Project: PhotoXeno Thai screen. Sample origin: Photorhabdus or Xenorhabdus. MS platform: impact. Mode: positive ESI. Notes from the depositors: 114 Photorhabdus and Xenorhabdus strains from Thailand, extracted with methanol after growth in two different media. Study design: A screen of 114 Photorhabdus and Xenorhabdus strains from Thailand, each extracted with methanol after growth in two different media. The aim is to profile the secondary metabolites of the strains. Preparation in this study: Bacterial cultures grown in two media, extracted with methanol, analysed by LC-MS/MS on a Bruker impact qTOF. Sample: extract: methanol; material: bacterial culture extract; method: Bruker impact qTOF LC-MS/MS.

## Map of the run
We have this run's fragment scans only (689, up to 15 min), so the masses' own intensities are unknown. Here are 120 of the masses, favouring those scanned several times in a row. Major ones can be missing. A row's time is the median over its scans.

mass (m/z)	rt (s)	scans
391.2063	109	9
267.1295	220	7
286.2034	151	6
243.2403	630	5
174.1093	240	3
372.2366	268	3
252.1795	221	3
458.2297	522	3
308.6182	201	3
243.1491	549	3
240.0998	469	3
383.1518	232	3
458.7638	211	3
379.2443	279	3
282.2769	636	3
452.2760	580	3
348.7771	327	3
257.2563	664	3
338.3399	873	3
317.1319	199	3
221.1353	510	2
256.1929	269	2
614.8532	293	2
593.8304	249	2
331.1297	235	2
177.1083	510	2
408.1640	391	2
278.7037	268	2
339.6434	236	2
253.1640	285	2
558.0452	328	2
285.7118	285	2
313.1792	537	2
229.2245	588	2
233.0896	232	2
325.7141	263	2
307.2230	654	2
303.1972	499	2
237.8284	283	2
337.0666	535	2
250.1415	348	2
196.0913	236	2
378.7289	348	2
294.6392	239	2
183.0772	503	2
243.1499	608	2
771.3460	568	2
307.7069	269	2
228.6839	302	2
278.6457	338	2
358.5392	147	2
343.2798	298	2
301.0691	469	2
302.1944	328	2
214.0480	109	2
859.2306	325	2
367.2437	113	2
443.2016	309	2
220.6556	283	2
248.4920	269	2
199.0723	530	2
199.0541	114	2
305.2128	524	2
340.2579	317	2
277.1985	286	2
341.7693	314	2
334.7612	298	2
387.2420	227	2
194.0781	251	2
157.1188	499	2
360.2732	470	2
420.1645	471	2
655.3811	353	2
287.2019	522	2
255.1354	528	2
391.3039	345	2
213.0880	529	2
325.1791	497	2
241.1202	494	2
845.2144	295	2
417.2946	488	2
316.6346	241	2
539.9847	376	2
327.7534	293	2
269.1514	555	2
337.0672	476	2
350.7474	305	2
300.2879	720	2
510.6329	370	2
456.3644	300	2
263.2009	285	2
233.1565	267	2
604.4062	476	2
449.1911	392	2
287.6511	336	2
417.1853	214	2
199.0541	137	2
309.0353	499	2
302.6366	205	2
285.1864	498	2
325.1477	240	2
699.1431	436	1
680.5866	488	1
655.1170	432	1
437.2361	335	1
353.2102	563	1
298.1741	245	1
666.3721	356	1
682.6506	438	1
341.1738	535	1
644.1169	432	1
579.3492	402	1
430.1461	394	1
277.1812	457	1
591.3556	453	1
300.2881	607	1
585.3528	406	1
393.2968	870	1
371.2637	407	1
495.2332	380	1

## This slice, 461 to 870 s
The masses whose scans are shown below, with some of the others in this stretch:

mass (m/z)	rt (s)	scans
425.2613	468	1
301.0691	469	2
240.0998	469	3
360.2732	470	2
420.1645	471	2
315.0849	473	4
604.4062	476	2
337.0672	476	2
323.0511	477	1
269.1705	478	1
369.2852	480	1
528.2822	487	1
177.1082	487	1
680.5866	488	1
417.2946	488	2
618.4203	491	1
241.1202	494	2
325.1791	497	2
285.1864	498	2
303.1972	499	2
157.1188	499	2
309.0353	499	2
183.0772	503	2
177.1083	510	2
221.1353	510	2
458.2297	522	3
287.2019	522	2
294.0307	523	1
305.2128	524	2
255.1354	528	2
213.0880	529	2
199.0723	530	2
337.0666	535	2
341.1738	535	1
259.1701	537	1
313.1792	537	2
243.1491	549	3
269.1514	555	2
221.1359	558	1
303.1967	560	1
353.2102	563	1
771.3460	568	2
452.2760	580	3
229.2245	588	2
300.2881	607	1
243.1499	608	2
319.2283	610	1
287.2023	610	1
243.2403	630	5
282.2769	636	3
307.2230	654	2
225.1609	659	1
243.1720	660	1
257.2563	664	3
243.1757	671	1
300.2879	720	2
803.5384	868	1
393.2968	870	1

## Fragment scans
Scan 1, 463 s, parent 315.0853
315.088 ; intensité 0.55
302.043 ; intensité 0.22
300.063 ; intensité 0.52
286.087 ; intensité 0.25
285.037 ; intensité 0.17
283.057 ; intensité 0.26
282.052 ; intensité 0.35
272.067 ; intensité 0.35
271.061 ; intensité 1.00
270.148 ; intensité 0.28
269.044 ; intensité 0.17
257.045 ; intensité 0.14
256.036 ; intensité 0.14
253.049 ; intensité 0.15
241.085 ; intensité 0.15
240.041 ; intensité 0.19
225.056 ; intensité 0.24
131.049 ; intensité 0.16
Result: Likely formula C17H14O6 ([M+H]+, ion C17H15O6+). (p = 0.84).
Peak formulas, by exact mass: 131.049: C9H7O+ (C8H8O5 lost) | 225.056: C14H9O3+ (C3H6O3 lost) | 241.085: C15H13O3+ (C2H2O3 lost) | 253.049: C15H9O4+ (C2H6O2 lost) | 257.045: C14H9O5+ (C3H6O lost) | 269.044: C15H9O5+ (C2H6O lost) | 271.061: C15H11O5+ (C2H4O lost) | 283.057: C16H11O5+ (CH4O lost) | 285.037: C15H9O6+ (C2H6 lost) | 315.088: precursor

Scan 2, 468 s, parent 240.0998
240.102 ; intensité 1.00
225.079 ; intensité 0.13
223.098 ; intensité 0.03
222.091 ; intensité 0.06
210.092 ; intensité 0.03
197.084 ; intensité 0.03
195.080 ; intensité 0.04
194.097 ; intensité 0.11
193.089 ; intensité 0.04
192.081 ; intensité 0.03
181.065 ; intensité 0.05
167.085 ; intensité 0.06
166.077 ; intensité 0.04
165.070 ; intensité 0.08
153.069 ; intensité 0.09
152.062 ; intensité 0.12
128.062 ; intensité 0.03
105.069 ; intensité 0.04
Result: Tentative composition C15H14NO2+. This scan alone may not settle the call. (p = 0.72).
Peak formulas, by exact mass: 105.069: C8H9+ (C7H5NO2 lost) | 153.069: C12H9+ (C3H5NO2 lost) | 165.070: C13H9+ (C2H5NO2 lost) | 167.085: C13H11+ (C2H3NO2 lost) | 181.065: C13H9O+ (C2H5NO lost) | 192.081: C14H10N+ (CH4O2 lost) | 194.097: C14H12N+ (CH2O2 lost) | 195.080: C14H11O+ (CH3NO lost) | 210.092: C14H12NO+ (CH2O lost) | 222.091: C15H12NO+ (H2O lost) | 240.102: precursor

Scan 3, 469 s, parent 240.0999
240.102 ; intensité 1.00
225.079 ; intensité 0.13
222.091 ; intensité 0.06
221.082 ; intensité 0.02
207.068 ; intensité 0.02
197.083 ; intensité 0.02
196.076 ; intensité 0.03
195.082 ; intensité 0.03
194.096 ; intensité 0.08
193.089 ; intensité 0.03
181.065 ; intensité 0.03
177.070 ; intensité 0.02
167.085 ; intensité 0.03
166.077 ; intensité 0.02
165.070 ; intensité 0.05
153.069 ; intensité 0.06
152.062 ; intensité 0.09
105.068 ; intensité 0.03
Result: Tentative composition C15H14NO2+. This scan alone may not settle the call. (p = 0.72).
Peak formulas, by exact mass: 105.068: C8H9+ (C7H5NO2 lost) | 153.069: C12H9+ (C3H5NO2 lost) | 165.070: C13H9+ (C2H5NO2 lost) | 167.085: C13H11+ (C2H3NO2 lost) | 177.070: C14H9+ (CH5NO2 lost) | 181.065: C13H9O+ (C2H5NO lost) | 194.096: C14H12N+ (CH2O2 lost) | 195.082: C14H11O+ (CH3NO lost) | 196.076: C13H10NO+ (C2H4O lost) | 222.091: C15H12NO+ (H2O lost) | 240.102: precursor

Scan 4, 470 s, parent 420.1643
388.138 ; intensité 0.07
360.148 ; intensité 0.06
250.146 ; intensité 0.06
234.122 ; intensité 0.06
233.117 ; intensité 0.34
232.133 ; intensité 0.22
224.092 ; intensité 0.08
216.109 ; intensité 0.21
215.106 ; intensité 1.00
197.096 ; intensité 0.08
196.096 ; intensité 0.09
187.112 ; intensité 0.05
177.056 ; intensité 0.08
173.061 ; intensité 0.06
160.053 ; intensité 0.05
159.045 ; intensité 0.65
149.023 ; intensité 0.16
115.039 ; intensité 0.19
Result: Not annotated.

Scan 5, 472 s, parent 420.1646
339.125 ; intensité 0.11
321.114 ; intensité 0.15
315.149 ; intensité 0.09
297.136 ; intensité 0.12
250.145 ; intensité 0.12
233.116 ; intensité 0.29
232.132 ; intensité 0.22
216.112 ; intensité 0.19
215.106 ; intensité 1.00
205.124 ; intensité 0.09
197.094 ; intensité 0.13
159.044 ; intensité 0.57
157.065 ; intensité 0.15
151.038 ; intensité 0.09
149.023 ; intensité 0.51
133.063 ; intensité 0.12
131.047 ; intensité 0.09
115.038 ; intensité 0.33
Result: Formula candidates: C18H30NO8S+, score 0.23.

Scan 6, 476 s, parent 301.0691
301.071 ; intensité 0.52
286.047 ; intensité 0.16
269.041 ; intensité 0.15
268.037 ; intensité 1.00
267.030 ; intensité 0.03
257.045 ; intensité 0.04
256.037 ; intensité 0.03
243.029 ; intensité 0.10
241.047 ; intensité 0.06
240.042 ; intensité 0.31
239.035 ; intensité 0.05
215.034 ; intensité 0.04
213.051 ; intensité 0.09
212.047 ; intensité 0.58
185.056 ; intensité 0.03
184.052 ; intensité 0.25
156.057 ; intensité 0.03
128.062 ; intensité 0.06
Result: Formula candidates: C16H13O6+, score 0.87. Top candidate: [M+H]+ of C16H12O6.

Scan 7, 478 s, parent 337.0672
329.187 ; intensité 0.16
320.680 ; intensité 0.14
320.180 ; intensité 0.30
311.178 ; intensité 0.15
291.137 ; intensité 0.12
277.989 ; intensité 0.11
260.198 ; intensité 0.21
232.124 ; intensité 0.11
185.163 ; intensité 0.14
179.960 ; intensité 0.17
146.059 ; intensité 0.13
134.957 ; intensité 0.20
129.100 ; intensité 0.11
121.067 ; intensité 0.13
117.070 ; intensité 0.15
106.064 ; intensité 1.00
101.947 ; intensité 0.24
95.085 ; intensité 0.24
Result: This mass peaks at the same time as that of scan 1, and the two masses fit one molecule, C17H14O6, as [M+H]+ there and [M+Na]+ here. Going by this scan only: Unassigned.

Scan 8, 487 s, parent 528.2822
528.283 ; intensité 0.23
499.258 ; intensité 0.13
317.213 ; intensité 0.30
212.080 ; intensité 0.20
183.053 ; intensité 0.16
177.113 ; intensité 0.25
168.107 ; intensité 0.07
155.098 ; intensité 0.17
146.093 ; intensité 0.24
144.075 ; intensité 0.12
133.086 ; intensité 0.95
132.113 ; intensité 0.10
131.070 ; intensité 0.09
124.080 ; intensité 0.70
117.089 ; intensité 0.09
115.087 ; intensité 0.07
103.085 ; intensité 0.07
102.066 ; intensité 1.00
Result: Fragments with one fitting formula: 132.113 C5H14N3O+, 115.087 C5H11N2O+, 103.085 C4H11N2O+.

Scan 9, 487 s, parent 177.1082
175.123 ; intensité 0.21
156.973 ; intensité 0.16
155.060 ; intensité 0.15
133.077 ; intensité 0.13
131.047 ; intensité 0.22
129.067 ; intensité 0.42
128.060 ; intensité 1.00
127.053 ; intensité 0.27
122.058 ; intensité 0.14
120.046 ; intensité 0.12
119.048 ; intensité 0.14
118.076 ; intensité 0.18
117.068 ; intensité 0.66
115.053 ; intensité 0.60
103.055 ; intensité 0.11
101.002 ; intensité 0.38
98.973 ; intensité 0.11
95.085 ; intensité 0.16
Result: No confident match or formula.

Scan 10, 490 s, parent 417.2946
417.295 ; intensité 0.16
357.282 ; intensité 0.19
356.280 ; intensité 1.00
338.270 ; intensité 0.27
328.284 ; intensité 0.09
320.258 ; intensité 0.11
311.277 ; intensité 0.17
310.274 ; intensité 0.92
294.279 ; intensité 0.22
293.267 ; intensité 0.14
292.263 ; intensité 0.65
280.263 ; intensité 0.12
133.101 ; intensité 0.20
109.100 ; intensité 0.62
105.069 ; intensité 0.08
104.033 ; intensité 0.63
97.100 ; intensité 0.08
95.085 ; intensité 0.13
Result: Likely formula C21H40N2O6 ([M+H]+, ion C21H41N2O6+). (p = 0.78).
Peak formulas, by exact mass: 95.085: C7H11+ | 97.100: C7H13+ | 104.033: C3H6NO3+ | 105.069: C8H9+ | 109.100: C8H13+ | 133.101: C10H13+ | 280.263: C18H34NO+ (C3H7NO5 lost) | 292.263: C19H34NO+ (C2H7NO5 lost) | 294.279: C19H36NO+ (C2H5NO5 lost) | 310.274: C19H36NO2+ (C2H5NO4 lost) | 320.258: C20H34NO2+ | 328.284: C19H38NO3+ (C2H3NO3 lost) | 338.270: C20H36NO3+ (CH5NO3 lost) | 356.280: C20H38NO4+ (CH3NO2 lost) | 417.295: precursor

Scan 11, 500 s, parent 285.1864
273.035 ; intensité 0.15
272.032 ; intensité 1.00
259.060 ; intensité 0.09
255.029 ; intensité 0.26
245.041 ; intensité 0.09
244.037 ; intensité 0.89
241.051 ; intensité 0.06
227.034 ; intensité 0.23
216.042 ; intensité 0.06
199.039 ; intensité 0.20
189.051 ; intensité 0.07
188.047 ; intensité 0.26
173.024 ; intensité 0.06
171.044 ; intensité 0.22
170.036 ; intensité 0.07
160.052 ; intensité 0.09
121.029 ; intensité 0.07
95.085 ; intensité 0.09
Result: Likely metal adduct ion. (p = 0.69)

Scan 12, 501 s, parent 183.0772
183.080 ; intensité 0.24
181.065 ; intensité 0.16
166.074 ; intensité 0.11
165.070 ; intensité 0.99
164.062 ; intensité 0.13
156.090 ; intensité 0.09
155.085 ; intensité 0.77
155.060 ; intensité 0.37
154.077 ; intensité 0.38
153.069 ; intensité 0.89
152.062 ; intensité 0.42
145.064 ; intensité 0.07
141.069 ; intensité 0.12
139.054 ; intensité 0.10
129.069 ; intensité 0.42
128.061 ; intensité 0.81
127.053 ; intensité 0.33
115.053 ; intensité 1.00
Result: The ion is C13H11O+. This scan alone may not settle the call. (p = 0.92).
Peak formulas, by exact mass: 115.053: C9H7+ (C4H4O lost) | 127.053: C10H7+ (C3H4O lost) | 129.069: C10H9+ (C3H2O lost) | 139.054: C11H7+ (C2H4O lost) | 141.069: C11H9+ (C2H2O lost) | 145.064: C10H9O+ (C3H2 lost) | 153.069: C12H9+ (CH2O lost) | 155.085: C12H11+ (CO lost) | 165.070: C13H9+ (H2O lost) | 183.080: precursor

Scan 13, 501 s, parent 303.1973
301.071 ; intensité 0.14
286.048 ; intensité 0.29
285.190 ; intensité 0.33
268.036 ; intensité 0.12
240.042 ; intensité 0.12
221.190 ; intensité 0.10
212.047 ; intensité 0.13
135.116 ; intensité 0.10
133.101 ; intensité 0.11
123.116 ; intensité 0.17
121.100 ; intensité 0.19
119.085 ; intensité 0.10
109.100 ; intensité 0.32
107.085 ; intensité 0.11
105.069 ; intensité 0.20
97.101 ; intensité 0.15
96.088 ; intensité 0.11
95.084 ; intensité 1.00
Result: Formula candidates: C16H31O3S+, score 0.82. Assuming C16H31O3S+: peaks explained: 285.190 C16H29O2S+, 221.190 C15H25O+, 135.116 C10H15+, 133.101 C10H13+, 123.116 C9H15+, 121.100 C9H13+, 119.085 C9H11+, 109.100 C8H13+, 107.085 C8H11+, 105.069 C8H9+, 97.101 C7H13+, 95.084 C7H11+.

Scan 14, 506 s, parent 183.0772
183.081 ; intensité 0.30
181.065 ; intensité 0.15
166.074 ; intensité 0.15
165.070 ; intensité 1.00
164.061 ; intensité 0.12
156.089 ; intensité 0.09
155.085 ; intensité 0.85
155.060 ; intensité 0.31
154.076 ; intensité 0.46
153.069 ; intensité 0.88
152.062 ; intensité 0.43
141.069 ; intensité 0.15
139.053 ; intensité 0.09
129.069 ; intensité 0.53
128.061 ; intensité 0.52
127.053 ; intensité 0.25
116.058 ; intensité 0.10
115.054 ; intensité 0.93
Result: The ion is C13H11O+. This scan alone may not settle the call. (p = 0.93).
Peak formulas, by exact mass: 115.054: C9H7+ (C4H4O lost) | 127.053: C10H7+ (C3H4O lost) | 129.069: C10H9+ (C3H2O lost) | 139.053: C11H7+ (C2H4O lost) | 141.069: C11H9+ (C2H2O lost) | 153.069: C12H9+ (CH2O lost) | 155.085: C12H11+ (CO lost) | 165.070: C13H9+ (H2O lost) | 183.081: precursor

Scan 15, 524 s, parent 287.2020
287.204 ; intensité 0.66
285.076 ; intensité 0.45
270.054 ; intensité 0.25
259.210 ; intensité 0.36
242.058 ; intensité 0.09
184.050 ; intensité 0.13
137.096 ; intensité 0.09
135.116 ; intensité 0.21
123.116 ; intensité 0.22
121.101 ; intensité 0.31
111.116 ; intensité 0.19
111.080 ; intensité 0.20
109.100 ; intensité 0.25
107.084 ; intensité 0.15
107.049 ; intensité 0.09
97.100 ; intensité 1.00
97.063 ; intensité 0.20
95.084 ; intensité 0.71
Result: Losses from the precursor: CO to 259.210. Fragments with one fitting formula: 111.116 C8H15+, 97.100 C7H13+.

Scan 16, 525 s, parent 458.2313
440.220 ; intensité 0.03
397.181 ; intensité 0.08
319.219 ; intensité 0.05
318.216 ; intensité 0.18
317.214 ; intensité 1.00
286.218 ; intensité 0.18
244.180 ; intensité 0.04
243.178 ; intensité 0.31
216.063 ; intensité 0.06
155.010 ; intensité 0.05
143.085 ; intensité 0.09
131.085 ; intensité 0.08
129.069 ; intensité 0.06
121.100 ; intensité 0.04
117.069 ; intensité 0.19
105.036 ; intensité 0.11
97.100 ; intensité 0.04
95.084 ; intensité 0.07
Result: Tentative composition C22H37NO7P+.

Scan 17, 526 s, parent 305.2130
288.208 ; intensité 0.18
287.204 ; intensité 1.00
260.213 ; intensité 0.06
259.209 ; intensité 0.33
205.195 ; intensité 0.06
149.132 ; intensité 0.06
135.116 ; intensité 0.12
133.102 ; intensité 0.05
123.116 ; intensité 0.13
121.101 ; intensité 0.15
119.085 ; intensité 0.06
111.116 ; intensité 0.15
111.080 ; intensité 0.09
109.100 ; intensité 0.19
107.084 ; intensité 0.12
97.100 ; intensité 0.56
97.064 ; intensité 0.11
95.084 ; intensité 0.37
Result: Losses from the precursor: H2O to 287.204, CH2O2 to 259.209. Formula candidates: C16H33O3S+, score 0.89. Top candidate: [M+H]+ of C16H32O3S. Assuming C16H33O3S+: fragments: 287.204 C16H31O2S+, 259.209 C15H31OS+, 205.195 C15H25+, 149.132 C11H17+, 135.116 C10H15+, 133.102 C10H13+, 123.116 C9H15+, 121.101 C9H13+, 119.085 C9H11+, 111.116 C8H15+, 111.080 C7H11O+, 109.100 C8H13+, 107.084 C8H11+, 97.100 C7H13+, 97.064 C6H9O+, 95.084 C7H11+.

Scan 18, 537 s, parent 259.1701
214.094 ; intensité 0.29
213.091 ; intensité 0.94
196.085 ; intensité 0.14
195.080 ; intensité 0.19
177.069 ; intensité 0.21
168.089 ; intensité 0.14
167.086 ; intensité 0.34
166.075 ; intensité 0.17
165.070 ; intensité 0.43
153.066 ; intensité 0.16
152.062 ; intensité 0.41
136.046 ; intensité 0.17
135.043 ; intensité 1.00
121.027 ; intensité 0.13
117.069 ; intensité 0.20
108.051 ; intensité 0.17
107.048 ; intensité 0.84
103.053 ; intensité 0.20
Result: The ion is C17H23O2+. Some main peaks are unassigned, so the spectrum may be mixed.

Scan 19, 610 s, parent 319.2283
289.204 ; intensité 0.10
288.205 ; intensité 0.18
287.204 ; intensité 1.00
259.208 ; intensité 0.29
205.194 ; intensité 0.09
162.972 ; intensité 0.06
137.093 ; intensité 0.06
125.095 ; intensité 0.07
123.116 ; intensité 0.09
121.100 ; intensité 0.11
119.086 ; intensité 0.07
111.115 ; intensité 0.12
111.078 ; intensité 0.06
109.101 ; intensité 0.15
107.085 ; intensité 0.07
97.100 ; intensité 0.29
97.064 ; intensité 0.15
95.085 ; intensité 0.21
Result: Losses from the precursor: CH4O to 287.204, C2H4O2 to 259.208. Fragments with one fitting formula: 111.115 C8H15+, 97.100 C7H13+. Formula candidates: C17H35O3S+, score 0.28.

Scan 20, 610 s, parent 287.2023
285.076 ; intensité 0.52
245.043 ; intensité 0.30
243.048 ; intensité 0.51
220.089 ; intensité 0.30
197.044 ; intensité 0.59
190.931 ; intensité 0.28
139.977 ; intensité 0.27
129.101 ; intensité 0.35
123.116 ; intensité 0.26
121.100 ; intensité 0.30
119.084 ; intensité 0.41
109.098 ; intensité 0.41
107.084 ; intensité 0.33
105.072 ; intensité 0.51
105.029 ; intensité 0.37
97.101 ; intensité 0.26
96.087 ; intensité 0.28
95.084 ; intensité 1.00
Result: Fragments with one fitting formula: 97.101 C7H13+.

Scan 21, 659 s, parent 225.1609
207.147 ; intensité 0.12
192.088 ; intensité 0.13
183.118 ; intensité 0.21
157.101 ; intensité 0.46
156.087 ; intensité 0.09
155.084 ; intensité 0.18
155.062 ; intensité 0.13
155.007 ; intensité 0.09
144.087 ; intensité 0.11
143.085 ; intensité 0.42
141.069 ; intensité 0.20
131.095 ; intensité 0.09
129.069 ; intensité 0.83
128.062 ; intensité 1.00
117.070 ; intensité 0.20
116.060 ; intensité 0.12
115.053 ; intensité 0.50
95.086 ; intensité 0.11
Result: Tentative composition C17H21+. (p = 0.87).
Peak formulas, by exact mass: 95.086: C7H11+ (C10H10 lost) | 115.053: C9H7+ (C8H14 lost) | 117.070: C9H9+ (C8H12 lost) | 129.069: C10H9+ (C7H12 lost) | 141.069: C11H9+ (C6H12 lost) | 143.085: C11H11+ (C6H10 lost) | 155.084: C12H11+ (C5H10 lost) | 157.101: C12H13+ (C5H8 lost) | 183.118: C14H15+ (C3H6 lost)

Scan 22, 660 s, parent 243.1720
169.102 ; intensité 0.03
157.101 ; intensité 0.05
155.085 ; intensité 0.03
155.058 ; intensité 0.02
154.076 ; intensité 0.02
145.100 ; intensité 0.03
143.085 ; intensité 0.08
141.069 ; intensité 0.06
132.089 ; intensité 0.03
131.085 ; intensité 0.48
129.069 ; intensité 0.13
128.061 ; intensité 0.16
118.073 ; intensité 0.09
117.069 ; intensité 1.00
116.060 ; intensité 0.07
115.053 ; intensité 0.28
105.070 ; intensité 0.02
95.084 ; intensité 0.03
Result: Tentative composition C15H24NaO+. (p = 0.62).
Peak formulas, by exact mass: 117.069: C9H9+ | 131.085: C10H11+

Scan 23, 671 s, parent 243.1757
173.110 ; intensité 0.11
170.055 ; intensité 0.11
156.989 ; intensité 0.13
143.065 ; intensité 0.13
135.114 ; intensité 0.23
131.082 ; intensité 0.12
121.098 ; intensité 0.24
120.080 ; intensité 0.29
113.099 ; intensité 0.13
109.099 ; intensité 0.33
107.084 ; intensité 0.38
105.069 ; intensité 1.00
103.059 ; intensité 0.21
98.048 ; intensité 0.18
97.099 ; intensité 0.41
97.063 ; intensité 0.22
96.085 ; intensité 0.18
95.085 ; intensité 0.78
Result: Fragments with one fitting formula: 97.099 C7H13+. Formula candidates: C14H27OS+, score 0.33.

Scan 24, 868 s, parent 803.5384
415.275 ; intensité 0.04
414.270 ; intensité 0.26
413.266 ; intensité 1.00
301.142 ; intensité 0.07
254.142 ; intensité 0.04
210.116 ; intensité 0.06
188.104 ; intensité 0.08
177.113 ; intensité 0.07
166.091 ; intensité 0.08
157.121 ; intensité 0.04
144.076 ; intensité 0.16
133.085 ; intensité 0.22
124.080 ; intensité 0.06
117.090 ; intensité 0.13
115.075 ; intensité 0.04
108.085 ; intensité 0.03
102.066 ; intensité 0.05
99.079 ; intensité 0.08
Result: Tentative composition C48H76NaO8+. (p = 0.86).
Peak formulas, by exact mass: 99.079: C6H11O+ | 115.075: C6H11O2+ | 117.090: C6H13O2+

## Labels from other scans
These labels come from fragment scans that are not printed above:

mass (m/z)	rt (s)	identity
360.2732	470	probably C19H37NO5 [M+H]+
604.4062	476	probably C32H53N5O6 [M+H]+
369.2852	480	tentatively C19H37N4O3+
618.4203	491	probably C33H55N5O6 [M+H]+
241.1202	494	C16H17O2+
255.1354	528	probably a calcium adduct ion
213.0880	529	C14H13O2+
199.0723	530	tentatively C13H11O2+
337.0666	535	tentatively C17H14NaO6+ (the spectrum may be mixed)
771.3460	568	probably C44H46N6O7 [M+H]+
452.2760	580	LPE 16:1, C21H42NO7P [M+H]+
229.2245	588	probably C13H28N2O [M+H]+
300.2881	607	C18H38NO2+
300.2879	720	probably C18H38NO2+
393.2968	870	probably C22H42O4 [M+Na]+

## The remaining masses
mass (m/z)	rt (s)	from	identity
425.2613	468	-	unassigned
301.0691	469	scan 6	unassigned
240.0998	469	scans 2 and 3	tentatively C15H14NO2+
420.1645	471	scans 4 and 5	unassigned
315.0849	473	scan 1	probably C17H14O6 [M+H]+
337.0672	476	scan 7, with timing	probably [M+Na]+ of the molecule that gives 315.0849 (C17H14O6)
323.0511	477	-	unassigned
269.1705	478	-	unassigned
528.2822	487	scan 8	unassigned
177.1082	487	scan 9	unassigned
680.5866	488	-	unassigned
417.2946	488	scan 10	probably C21H40N2O6 [M+H]+
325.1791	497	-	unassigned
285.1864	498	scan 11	probably a metal adduct ion
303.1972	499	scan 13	unassigned
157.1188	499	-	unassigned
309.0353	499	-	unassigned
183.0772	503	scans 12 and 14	probably C13H11O+
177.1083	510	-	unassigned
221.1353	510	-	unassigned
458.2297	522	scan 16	tentatively C22H37NO7P+
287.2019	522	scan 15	unassigned
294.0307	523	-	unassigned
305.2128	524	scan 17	unassigned
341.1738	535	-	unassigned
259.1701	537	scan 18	probably C17H23O2+ (the spectrum may be mixed)
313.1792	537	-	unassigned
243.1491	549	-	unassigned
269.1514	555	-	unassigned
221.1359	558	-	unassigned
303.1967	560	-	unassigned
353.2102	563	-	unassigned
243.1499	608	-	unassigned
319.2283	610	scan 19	unassigned
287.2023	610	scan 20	unassigned
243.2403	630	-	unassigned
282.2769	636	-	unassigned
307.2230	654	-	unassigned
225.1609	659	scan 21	tentatively C17H21+
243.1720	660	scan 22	tentatively C15H24NaO+
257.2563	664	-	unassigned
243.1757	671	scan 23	unassigned
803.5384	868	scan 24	tentatively C48H76NaO8+

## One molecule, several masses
- At 473 s, 2 masses probably come from one molecule, C17H14O6: 315.0849 [M+H]+ and 337.0672 [M+Na]+.